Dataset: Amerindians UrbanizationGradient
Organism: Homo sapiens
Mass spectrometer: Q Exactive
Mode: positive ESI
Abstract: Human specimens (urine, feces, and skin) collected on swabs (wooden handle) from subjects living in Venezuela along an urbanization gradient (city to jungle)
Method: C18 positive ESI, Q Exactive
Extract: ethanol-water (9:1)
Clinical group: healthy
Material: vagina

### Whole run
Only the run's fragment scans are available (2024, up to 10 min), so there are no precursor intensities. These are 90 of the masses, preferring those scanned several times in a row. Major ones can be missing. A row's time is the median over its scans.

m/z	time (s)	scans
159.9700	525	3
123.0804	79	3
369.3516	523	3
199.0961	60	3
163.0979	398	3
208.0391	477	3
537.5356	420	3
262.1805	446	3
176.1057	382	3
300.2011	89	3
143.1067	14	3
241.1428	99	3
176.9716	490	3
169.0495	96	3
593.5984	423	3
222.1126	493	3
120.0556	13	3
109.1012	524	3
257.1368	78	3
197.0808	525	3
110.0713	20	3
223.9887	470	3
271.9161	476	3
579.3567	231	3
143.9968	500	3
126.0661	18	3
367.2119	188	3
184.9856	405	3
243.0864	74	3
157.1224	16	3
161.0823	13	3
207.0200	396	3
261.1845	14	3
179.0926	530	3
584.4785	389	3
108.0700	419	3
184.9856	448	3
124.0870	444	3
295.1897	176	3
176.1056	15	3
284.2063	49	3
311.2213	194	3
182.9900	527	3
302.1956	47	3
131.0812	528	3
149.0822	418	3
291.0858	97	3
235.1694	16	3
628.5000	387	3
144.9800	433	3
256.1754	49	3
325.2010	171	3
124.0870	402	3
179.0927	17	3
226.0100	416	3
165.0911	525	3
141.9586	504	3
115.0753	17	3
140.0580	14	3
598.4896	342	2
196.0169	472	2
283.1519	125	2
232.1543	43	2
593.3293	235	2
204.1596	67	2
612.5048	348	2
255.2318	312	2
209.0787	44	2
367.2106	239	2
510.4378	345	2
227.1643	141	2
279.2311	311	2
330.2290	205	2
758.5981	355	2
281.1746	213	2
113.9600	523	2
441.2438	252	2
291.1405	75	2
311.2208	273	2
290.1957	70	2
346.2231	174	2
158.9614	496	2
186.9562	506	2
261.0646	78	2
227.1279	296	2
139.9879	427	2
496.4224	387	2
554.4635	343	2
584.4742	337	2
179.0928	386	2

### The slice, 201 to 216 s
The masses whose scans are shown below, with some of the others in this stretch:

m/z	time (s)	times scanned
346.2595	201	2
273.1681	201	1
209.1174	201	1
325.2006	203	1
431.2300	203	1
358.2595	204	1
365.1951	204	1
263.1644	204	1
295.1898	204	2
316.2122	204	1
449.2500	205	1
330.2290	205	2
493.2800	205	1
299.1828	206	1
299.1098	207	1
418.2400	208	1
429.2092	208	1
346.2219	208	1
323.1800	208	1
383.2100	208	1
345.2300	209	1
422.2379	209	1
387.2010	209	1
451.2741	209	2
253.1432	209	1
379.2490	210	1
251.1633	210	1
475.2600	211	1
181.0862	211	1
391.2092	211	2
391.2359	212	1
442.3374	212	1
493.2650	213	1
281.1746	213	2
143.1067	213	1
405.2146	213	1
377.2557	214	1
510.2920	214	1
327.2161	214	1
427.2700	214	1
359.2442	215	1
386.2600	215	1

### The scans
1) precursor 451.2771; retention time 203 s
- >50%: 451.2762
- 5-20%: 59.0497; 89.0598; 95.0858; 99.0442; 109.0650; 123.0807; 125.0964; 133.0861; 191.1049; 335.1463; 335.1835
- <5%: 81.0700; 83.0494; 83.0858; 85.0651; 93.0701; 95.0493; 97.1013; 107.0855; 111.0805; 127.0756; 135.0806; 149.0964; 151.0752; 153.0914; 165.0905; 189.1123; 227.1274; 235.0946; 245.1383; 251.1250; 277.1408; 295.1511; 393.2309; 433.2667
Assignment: Precursor loses H2O to 433.2667. Fragments with one fitting formula: 149.0964 C10H13O+, 135.0806 C9H11O+, 133.0861 C6H13O3+, 127.0756 C7H11O2+, 111.0805 C7H11O+, 109.0650 C7H9O+, 107.0855 C8H11+, 99.0442 C5H7O2+, 97.1013 C7H13+, 95.0858 C7H11+, 95.0493 C6H7O+, 93.0701 C7H9+, 89.0598 C4H9O2+, 85.0651 C5H9O+, 83.0858 C6H11+, 83.0494 C5H7O+, 81.0700 C6H9+, 59.0497 C3H7O+. Commonly read as 133.0861 (polyethylene glycol unit), 89.0598 (polyethylene glycol unit), though other structures fit. Ranked ion formulas (unconfirmed): C19H39N4O8+ 0.22. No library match.

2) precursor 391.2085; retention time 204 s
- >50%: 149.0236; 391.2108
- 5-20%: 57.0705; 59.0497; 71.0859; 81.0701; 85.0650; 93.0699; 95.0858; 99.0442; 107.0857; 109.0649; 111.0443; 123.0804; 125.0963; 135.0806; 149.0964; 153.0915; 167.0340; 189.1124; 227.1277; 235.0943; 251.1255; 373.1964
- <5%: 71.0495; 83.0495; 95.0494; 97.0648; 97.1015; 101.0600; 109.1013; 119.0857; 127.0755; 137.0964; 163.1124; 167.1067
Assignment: C20H32NaO6+; most likely C20H32O6 as [M+Na]+. No structure assigned.
Assigned peaks:
57.0705 C4H9+
59.0497 C3H7O+
71.0495 C4H7O+
71.0859 C5H11+
81.0701 C6H9+
83.0495 C5H7O+
85.0650 C5H9O+
93.0699 C7H9+
95.0494 C6H7O+
95.0858 C7H11+
97.0648 C6H9O+
97.1015 C7H13+
99.0442 C5H7O2+
101.0600 C5H9O2+
107.0857 C8H11+
109.0649 C7H9O+
109.1013 C8H13+
111.0443 C6H7O2+
119.0857 C9H11+
127.0755 C7H11O2+
135.0806 C9H11O+
137.0964 C9H13O+
149.0236 C8H5O3+
149.0964 C10H13O+
153.0915 C9H13O2+
163.1124 C11H15O+
167.0340 C8H7O4+
167.1067 C10H15O2+
189.1124 C9H17O4+
227.1277 C12H19O4+ (C8H13NaO2 lost)
235.0943 C11H16NaO4+ (C9H16O2 lost)
251.1255 C12H20NaO4+ (C8H12O2 lost)
391.2108 precursor

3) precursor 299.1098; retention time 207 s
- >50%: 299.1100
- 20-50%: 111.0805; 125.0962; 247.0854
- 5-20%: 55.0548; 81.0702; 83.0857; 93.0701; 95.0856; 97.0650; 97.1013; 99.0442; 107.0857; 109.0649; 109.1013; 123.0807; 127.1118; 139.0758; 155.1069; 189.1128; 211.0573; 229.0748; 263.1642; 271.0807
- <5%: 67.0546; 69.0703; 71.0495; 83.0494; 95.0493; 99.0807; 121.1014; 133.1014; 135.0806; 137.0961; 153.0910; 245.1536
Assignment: Likely Triethyl citrate, CCOC(=O)CC(O)(CC(=O)OCC)C(=O)OCC (C12H20O7, [M+Na]+).
Assigned peaks:
55.0548 C4H7+
67.0546 C5H7+
69.0703 C5H9+
71.0495 C4H7O+
81.0702 C6H9+
83.0494 C5H7O+
83.0857 C6H11+
93.0701 C7H9+
95.0493 C6H7O+
95.0856 C7H11+
97.0650 C6H9O+
97.1013 C7H13+
99.0442 C5H7O2+
99.0807 C6H11O+
107.0857 C8H11+ (C4H9NaO7 lost)
109.0649 C7H9O+ (C5H11NaO6 lost)
109.1013 C8H13+ (C4H7NaO7 lost)
111.0805 C7H11O+ (C5H9NaO6 lost)
127.1118 C8H15O+ (C4H5NaO6 lost)
133.1014 C10H13+
135.0806 C9H11O+
137.0961 C9H13O+ (C3H7NaO6 lost)
139.0758 C8H11O2+ (C4H9NaO5 lost)
153.0910 C9H13O2+ (C3H7NaO5 lost)
155.1069 C9H15O2+ (C3H5NaO5 lost)
189.1128 C9H17O4+ (C3H3NaO3 lost)
211.0573 C8H12NaO5+ (C4H8O2 lost)
299.1100 precursor
Chance of each structure for C12H20O7 [M+Na]+:
Triethyl citrate, CCOC(=O)CC(O)(CC(=O)OCC)C(=O)OCC 0.78
none of these 0.22

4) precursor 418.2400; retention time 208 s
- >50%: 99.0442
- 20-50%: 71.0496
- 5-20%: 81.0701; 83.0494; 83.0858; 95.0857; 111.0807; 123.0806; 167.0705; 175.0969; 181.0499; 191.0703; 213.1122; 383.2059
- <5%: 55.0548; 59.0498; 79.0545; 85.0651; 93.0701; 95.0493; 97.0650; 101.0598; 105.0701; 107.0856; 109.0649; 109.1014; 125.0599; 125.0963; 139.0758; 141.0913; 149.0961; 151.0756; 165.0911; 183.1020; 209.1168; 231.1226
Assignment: Fragments with one fitting formula: 111.0807 C7H11O+, 99.0442 C5H7O2+, 95.0857 C7H11+, 83.0858 C6H11+, 83.0494 C5H7O+, 81.0701 C6H9+, 71.0496 C4H7O+. Ranked ion formulas (unconfirmed): C18H37NNaO8+ 0.09. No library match.

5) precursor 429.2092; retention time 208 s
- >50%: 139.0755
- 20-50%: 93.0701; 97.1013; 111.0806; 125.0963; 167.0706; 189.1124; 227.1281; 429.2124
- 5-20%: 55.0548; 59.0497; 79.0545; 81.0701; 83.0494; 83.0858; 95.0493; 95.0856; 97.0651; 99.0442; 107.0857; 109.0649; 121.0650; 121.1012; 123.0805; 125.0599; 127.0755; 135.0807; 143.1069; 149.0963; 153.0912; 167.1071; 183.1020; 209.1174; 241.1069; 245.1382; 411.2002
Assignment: Precursor loses H2O to 411.2002. Fragments with one fitting formula: 149.0963 C10H13O+, 143.1069 C8H15O2+, 135.0807 C9H11O+, 127.0755 C7H11O2+, 125.0599 C7H9O2+, 121.0650 C8H9O+, 111.0806 C7H11O+, 109.0649 C7H9O+, 107.0857 C8H11+, 99.0442 C5H7O2+, 97.1013 C7H13+, 97.0651 C6H9O+, 95.0856 C7H11+, 95.0493 C6H7O+, 93.0701 C7H9+, 83.0858 C6H11+, 83.0494 C5H7O+, 81.0701 C6H9+, 79.0545 C6H7+, 59.0497 C3H7O+, 55.0548 C4H7+. Ranked ion formulas (unconfirmed): C19H34NaO9+ 0.44; C25H33O4S+ 0.21. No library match.

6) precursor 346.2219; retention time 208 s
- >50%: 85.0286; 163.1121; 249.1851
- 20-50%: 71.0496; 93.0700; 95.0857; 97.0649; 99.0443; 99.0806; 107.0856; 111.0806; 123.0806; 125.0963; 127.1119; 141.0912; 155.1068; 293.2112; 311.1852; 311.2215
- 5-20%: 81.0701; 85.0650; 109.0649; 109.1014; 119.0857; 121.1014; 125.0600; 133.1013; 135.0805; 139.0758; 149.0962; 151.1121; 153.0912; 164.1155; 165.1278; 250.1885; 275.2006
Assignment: Best ion formula, uncertain: C17H32NO6+.
Assigned peaks:
71.0496 C4H7O+
81.0701 C6H9+
85.0286 C4H5O2+
85.0650 C5H9O+
93.0700 C7H9+
95.0857 C7H11+
97.0649 C6H9O+
99.0443 C5H7O2+
99.0806 C6H11O+
107.0856 C8H11+
109.0649 C7H9O+
109.1014 C8H13+
111.0806 C7H11O+
119.0857 C9H11+
125.0600 C7H9O2+
127.1119 C8H15O+
133.1013 C10H13+
135.0805 C9H11O+
139.0758 C8H11O2+
141.0912 C8H13O2+
149.0962 C10H13O+
151.1121 C10H15O+ (C7H17NO5 lost)
153.0912 C9H13O2+ (C8H19NO4 lost)
155.1068 C9H15O2+ (C8H17NO4 lost)
163.1121 C11H15O+
165.1278 C11H17O+ (C6H15NO5 lost)
249.1851 C16H25O2+
311.1852 C17H27O5+ (H2O + NH3 lost)

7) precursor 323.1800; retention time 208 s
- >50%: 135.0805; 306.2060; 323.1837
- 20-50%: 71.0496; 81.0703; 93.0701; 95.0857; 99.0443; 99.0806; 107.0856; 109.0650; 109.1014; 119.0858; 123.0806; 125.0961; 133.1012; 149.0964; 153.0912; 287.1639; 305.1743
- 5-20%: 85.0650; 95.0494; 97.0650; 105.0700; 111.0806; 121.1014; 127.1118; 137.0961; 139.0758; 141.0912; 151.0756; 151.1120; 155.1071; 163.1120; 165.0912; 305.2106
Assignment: Fragments with one fitting formula: 163.1120 C11H15O+, 155.1071 C9H15O2+, 151.1120 C10H15O+, 149.0964 C10H13O+, 141.0912 C8H13O2+, 139.0758 C8H11O2+, 137.0961 C9H13O+, 135.0805 C9H11O+, 133.1012 C10H13+, 127.1118 C8H15O+, 119.0858 C9H11+, 111.0806 C7H11O+, 109.1014 C8H13+, 109.0650 C7H9O+, 107.0856 C8H11+, 105.0700 C8H9+, 99.0806 C6H11O+, 99.0443 C5H7O2+, 97.0650 C6H9O+, 95.0857 C7H11+, 95.0494 C6H7O+, 93.0701 C7H9+, 85.0650 C5H9O+, 81.0703 C6H9+, 71.0496 C4H7O+. No confident formula. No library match.

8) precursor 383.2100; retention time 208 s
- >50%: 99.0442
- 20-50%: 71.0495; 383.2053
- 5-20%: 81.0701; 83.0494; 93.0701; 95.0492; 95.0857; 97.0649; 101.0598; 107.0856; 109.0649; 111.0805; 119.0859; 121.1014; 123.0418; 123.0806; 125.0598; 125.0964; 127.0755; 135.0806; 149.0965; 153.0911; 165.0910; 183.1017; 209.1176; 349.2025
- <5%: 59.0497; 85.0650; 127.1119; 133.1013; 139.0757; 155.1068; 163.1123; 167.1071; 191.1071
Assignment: Ranked ion formulas (unconfirmed): C17H35O7S+ 0.81. The first would be C17H34O7S as [M+H]+. If C17H35O7S+: fragments: 209.1176 C12H17O3+, 191.1071 C12H15O2+, 183.1017 C10H15O3+, 167.1071 C10H15O2+, 165.0910 C10H13O2+, 163.1123 C11H15O+, 155.1068 C9H15O2+, 153.0911 C9H13O2+, 149.0965 C10H13O+, 139.0757 C8H11O2+, 135.0806 C9H11O+, 133.1013 C10H13+, 127.1119 C8H15O+, 127.0755 C7H11O2+, 125.0598 C7H9O2+, 119.0859 C9H11+, 111.0805 C7H11O+, 109.0649 C7H9O+, 107.0856 C8H11+, 101.0598 C5H9O2+, 99.0442 C5H7O2+, 97.0649 C6H9O+, 95.0857 C7H11+, 95.0492 C6H7O+, 93.0701 C7H9+, 85.0650 C5H9O+, 83.0494 C5H7O+, 81.0701 C6H9+, 71.0495 C4H7O+, 59.0497 C3H7O+. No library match.

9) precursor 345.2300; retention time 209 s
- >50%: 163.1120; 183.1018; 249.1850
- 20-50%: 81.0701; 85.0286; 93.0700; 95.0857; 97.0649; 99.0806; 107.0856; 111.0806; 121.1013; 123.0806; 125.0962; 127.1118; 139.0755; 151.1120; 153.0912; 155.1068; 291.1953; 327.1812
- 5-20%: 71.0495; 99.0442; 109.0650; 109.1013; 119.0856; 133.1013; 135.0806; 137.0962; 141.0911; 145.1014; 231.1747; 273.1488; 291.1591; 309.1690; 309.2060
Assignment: Fragments with one fitting formula: 155.1068 C9H15O2+, 151.1120 C10H15O+, 145.1014 C11H13+, 141.0911 C8H13O2+, 137.0962 C9H13O+, 135.0806 C9H11O+, 133.1013 C10H13+, 127.1118 C8H15O+, 119.0856 C9H11+, 111.0806 C7H11O+, 109.1013 C8H13+, 109.0650 C7H9O+, 107.0856 C8H11+, 99.0806 C6H11O+, 99.0442 C5H7O2+, 97.0649 C6H9O+, 95.0857 C7H11+, 93.0700 C7H9+, 85.0286 C4H5O2+, 81.0701 C6H9+, 71.0495 C4H7O+. No confident formula. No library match.

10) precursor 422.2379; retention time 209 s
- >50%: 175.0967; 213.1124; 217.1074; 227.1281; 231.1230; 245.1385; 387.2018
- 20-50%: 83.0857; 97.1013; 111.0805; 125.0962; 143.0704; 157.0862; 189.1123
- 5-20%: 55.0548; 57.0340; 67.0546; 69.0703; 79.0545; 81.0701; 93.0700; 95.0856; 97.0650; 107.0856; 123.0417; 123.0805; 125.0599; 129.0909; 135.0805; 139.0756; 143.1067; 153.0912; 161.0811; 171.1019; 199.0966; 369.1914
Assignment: Best ion formula, uncertain: C19H36NO9+.
Assigned peaks:
55.0548 C4H7+
57.0340 C3H5O+
67.0546 C5H7+
69.0703 C5H9+
79.0545 C6H7+
81.0701 C6H9+
83.0857 C6H11+
93.0700 C7H9+
95.0856 C7H11+
97.0650 C6H9O+
97.1013 C7H13+
107.0856 C8H11+
111.0805 C7H11O+
125.0599 C7H9O2+
129.0909 C7H13O2+
135.0805 C9H11O+
139.0756 C8H11O2+
143.0704 C7H11O3+
143.1067 C8H15O2+
153.0912 C9H13O2+
157.0862 C8H13O3+
161.0811 C7H13O4+
171.1019 C9H15O3+
175.0967 C8H15O4+
189.1123 C9H17O4+
199.0966 C10H15O4+
213.1124 C11H17O4+
217.1074 C10H17O5+
227.1281 C12H19O4+ (C7H17NO5 lost)
231.1230 C11H19O5+ (C8H17NO4 lost)
245.1385 C12H21O5+ (C7H15NO4 lost)
369.1914 C19H29O7+ (2 H2O + NH3 lost)
387.2018 C19H31O8+ (H2O + NH3 lost)

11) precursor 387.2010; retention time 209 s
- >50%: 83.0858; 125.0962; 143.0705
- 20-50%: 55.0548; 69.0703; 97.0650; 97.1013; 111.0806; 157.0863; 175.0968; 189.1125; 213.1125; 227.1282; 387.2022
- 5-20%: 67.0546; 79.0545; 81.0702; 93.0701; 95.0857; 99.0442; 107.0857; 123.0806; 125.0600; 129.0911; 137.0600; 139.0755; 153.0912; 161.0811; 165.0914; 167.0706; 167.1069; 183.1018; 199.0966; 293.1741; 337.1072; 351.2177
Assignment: C19H31O8+; most likely C19H30O8 as [M+H]+. No structure assigned.
Assigned peaks:
55.0548 C4H7+
67.0546 C5H7+
69.0703 C5H9+
79.0545 C6H7+
81.0702 C6H9+
83.0858 C6H11+
93.0701 C7H9+
95.0857 C7H11+
97.0650 C6H9O+
97.1013 C7H13+
99.0442 C5H7O2+
107.0857 C8H11+
111.0806 C7H11O+
125.0600 C7H9O2+
129.0911 C7H13O2+
137.0600 C8H9O2+
139.0755 C8H11O2+
143.0705 C7H11O3+
153.0912 C9H13O2+
157.0863 C8H13O3+
161.0811 C7H13O4+
165.0914 C10H13O2+
167.0706 C9H11O3+
167.1069 C10H15O2+
175.0968 C8H15O4+
183.1018 C10H15O3+
189.1125 C9H17O4+ (C10H14O4 lost)
199.0966 C10H15O4+ (C9H16O4 lost)
213.1125 C11H17O4+ (C8H14O4 lost)
227.1282 C12H19O4+ (C7H12O4 lost)
293.1741 C17H25O4+ (C2H6O4 lost)
387.2022 precursor

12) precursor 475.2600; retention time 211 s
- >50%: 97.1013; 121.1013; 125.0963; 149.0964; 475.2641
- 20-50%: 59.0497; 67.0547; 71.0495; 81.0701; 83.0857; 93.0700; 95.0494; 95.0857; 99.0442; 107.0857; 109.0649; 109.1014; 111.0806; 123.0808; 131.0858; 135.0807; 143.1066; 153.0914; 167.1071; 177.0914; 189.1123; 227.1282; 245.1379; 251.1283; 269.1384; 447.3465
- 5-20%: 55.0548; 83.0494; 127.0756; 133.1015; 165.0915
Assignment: Ranked ion formulas (unconfirmed): C29H35N2O4+ 0.54. The first would be C29H34N2O4 as [M+H]+. If C29H35N2O4+: peaks explained: 251.1283 C14H19O4+, 227.1282 C12H19O4+, 189.1123 C9H17O4+, 177.0914 C11H13O2+, 167.1071 C10H15O2+, 165.0915 C10H13O2+, 153.0914 C9H13O2+, 149.0964 C10H13O+, 143.1066 C8H15O2+, 135.0807 C9H11O+, 133.1015 C10H13+, 131.0858 C10H11+, 127.0756 C7H11O2+, 111.0806 C7H11O+, 109.1014 C8H13+, 109.0649 C7H9O+, 107.0857 C8H11+, 99.0442 C5H7O2+, 97.1013 C7H13+, 95.0857 C7H11+, 95.0494 C6H7O+, 93.0700 C7H9+, 83.0857 C6H11+, 83.0494 C5H7O+, 81.0701 C6H9+, 71.0495 C4H7O+, 67.0547 C5H7+, 59.0497 C3H7O+, 55.0548 C4H7+. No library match.

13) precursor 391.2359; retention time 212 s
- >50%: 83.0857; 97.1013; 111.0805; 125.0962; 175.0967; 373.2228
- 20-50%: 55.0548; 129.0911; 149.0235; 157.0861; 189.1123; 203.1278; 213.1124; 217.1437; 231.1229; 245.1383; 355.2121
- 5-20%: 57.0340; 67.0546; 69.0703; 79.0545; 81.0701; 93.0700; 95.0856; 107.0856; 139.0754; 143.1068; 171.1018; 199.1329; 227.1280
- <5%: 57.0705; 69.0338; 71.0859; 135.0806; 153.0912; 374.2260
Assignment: Fragments with one fitting formula: 171.1018 C9H15O3+, 157.0861 C8H13O3+, 143.1068 C8H15O2+, 129.0911 C7H13O2+, 111.0805 C7H11O+, 107.0856 C8H11+, 97.1013 C7H13+, 95.0856 C7H11+, 93.0700 C7H9+, 83.0857 C6H11+, 81.0701 C6H9+, 79.0545 C6H7+, 69.0703 C5H9+, 67.0546 C5H7+, 57.0340 C3H5O+, 55.0548 C4H7+. No confident formula. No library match.

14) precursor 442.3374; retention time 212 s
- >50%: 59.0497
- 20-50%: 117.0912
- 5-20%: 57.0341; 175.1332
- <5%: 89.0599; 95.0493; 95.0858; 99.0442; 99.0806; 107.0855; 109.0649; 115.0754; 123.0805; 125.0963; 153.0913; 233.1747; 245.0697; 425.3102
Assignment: Likely PPG (7), CC(O)COC(C)COC(C)COC(C)COC(C)COC(C)COC(C)CO (C21H44O8, [M+NH4]+). Likely class: Organooxygen compounds.
Assigned peaks:
57.0341 C3H5O+
59.0497 C3H7O+
99.0442 C5H7O2+
117.0912 C6H13O2+
175.1332 C9H19O3+
Chance of each structure for C21H44O8 [M+NH4]+:
PPG (7), CC(O)COC(C)COC(C)COC(C)COC(C)COC(C)COC(C)CO 0.71
CC(O)COCC(C)OCC(C)OCC(C)OCC(C)OCC(C)OCC(C)O 0.05
none of these 0.24

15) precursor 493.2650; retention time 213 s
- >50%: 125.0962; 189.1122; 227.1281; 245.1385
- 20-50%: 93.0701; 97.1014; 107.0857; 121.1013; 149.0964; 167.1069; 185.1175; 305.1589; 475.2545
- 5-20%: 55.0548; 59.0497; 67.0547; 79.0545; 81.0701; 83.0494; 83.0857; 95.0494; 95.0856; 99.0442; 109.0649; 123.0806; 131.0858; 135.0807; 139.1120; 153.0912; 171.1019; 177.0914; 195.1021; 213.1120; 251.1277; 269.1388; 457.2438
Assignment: C23H41O11+; most likely C23H40O11 as [M+H]+. No structure assigned.
Assigned peaks:
55.0548 C4H7+
59.0497 C3H7O+
67.0547 C5H7+
79.0545 C6H7+
81.0701 C6H9+
83.0494 C5H7O+
83.0857 C6H11+
93.0701 C7H9+
95.0494 C6H7O+
95.0856 C7H11+
97.1014 C7H13+
99.0442 C5H7O2+
107.0857 C8H11+
109.0649 C7H9O+
131.0858 C10H11+
135.0807 C9H11O+
139.1120 C9H15O+
149.0964 C10H13O+
153.0912 C9H13O2+
167.1069 C10H15O2+
171.1019 C9H15O3+
177.0914 C11H13O2+
185.1175 C10H17O3+
189.1122 C9H17O4+
195.1021 C11H15O3+
213.1120 C11H17O4+
227.1281 C12H19O4+
245.1385 C12H21O5+
251.1277 C14H19O4+
269.1388 C14H21O5+
305.1589 C14H25O7+ (C9H16O4 lost)
457.2438 C23H37O9+ (2 H2O lost)
475.2545 C23H39O10+ (H2O lost)

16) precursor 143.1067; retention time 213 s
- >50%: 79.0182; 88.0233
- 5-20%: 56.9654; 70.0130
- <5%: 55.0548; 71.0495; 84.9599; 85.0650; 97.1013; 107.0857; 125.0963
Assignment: C8H15O2+; most likely C8H14O2 as [M+H]+. No structure assigned. Some main peaks are unassigned, so the spectrum may be mixed.

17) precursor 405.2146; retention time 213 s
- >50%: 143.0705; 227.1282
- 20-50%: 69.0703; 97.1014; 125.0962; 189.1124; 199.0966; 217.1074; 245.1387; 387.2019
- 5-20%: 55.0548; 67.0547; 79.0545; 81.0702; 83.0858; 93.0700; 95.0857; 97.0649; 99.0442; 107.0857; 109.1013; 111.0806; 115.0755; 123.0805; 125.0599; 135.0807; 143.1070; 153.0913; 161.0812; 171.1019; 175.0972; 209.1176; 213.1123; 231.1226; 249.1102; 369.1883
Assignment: Best ion formula, uncertain: C19H33O9+.
Assigned peaks:
55.0548 C4H7+
67.0547 C5H7+
69.0703 C5H9+
79.0545 C6H7+
81.0702 C6H9+
83.0858 C6H11+
93.0700 C7H9+
95.0857 C7H11+
97.0649 C6H9O+
97.1014 C7H13+
99.0442 C5H7O2+
107.0857 C8H11+
109.1013 C8H13+
111.0806 C7H11O+
115.0755 C6H11O2+
125.0599 C7H9O2+
135.0807 C9H11O+
143.0705 C7H11O3+
143.1070 C8H15O2+
153.0913 C9H13O2+
161.0812 C7H13O4+
171.1019 C9H15O3+
175.0972 C8H15O4+
189.1124 C9H17O4+
199.0966 C10H15O4+
209.1176 C12H17O3+ (C7H16O6 lost)
213.1123 C11H17O4+ (C8H16O5 lost)
217.1074 C10H17O5+ (C9H16O4 lost)
227.1282 C12H19O4+ (C7H14O5 lost)
231.1226 C11H19O5+ (C8H14O4 lost)
245.1387 C12H21O5+ (C7H12O4 lost)
387.2019 C19H31O8+ (H2O lost)

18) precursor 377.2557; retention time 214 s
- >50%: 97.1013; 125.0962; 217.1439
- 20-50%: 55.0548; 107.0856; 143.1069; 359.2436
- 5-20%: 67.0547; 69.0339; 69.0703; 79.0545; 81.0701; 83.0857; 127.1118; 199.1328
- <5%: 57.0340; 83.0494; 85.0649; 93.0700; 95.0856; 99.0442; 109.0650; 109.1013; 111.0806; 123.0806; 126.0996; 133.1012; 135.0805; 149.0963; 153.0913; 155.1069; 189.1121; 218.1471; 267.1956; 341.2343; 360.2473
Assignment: Fragments with one fitting formula: 143.1069 C8H15O2+, 127.1118 C8H15O+, 107.0856 C8H11+, 97.1013 C7H13+, 83.0857 C6H11+, 81.0701 C6H9+, 79.0545 C6H7+, 69.0703 C5H9+, 69.0339 C4H5O+, 67.0547 C5H7+, 55.0548 C4H7+. No confident formula. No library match.

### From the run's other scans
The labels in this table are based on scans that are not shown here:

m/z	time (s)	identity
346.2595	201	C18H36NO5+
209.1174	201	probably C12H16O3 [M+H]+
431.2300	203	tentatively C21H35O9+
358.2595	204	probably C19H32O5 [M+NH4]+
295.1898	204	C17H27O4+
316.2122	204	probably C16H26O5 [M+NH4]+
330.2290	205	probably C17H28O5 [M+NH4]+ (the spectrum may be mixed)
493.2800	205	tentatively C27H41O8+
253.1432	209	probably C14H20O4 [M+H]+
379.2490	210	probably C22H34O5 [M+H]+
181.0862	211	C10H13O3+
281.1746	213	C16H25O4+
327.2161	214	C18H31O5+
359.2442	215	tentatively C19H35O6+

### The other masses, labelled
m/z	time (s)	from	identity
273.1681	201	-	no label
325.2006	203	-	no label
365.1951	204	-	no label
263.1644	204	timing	probably [M+H-2H2O]+ of the molecule that gives 316.2122 (C16H26O5)
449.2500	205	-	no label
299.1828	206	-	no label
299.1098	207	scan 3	likely Triethyl citrate, C12H20O7 [M+Na]+, usually a lab contaminant
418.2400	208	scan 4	no label
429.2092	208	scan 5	no label
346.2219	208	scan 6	tentatively C17H32NO6+
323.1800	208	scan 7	no label
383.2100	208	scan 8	no label
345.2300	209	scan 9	no label
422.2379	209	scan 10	tentatively C19H36NO9+
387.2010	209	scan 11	probably C19H30O8 [M+H]+
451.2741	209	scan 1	no label
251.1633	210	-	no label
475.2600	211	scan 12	no label
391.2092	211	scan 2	probably C20H32O6 [M+Na]+
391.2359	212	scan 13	no label
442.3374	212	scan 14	likely PPG (7), C21H44O8 [M+NH4]+, usually a lab contaminant
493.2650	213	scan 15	probably C23H40O11 [M+H]+
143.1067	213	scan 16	probably C8H14O2 [M+H]+ (the spectrum may be mixed)
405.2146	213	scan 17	tentatively C19H33O9+
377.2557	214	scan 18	no label
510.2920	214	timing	probably [M+NH4]+ of the molecule that gives 493.2650 (C23H40O11)
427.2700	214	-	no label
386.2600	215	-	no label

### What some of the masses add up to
- At 204 s, 2 masses probably come from one molecule, C16H26O5: 316.2122 [M+NH4]+ and 263.1644 [M+H-2H2O]+.
- At 213 s, 2 masses probably come from one molecule, C23H40O11: 493.2650 [M+H]+ and 510.2920 [M+NH4]+.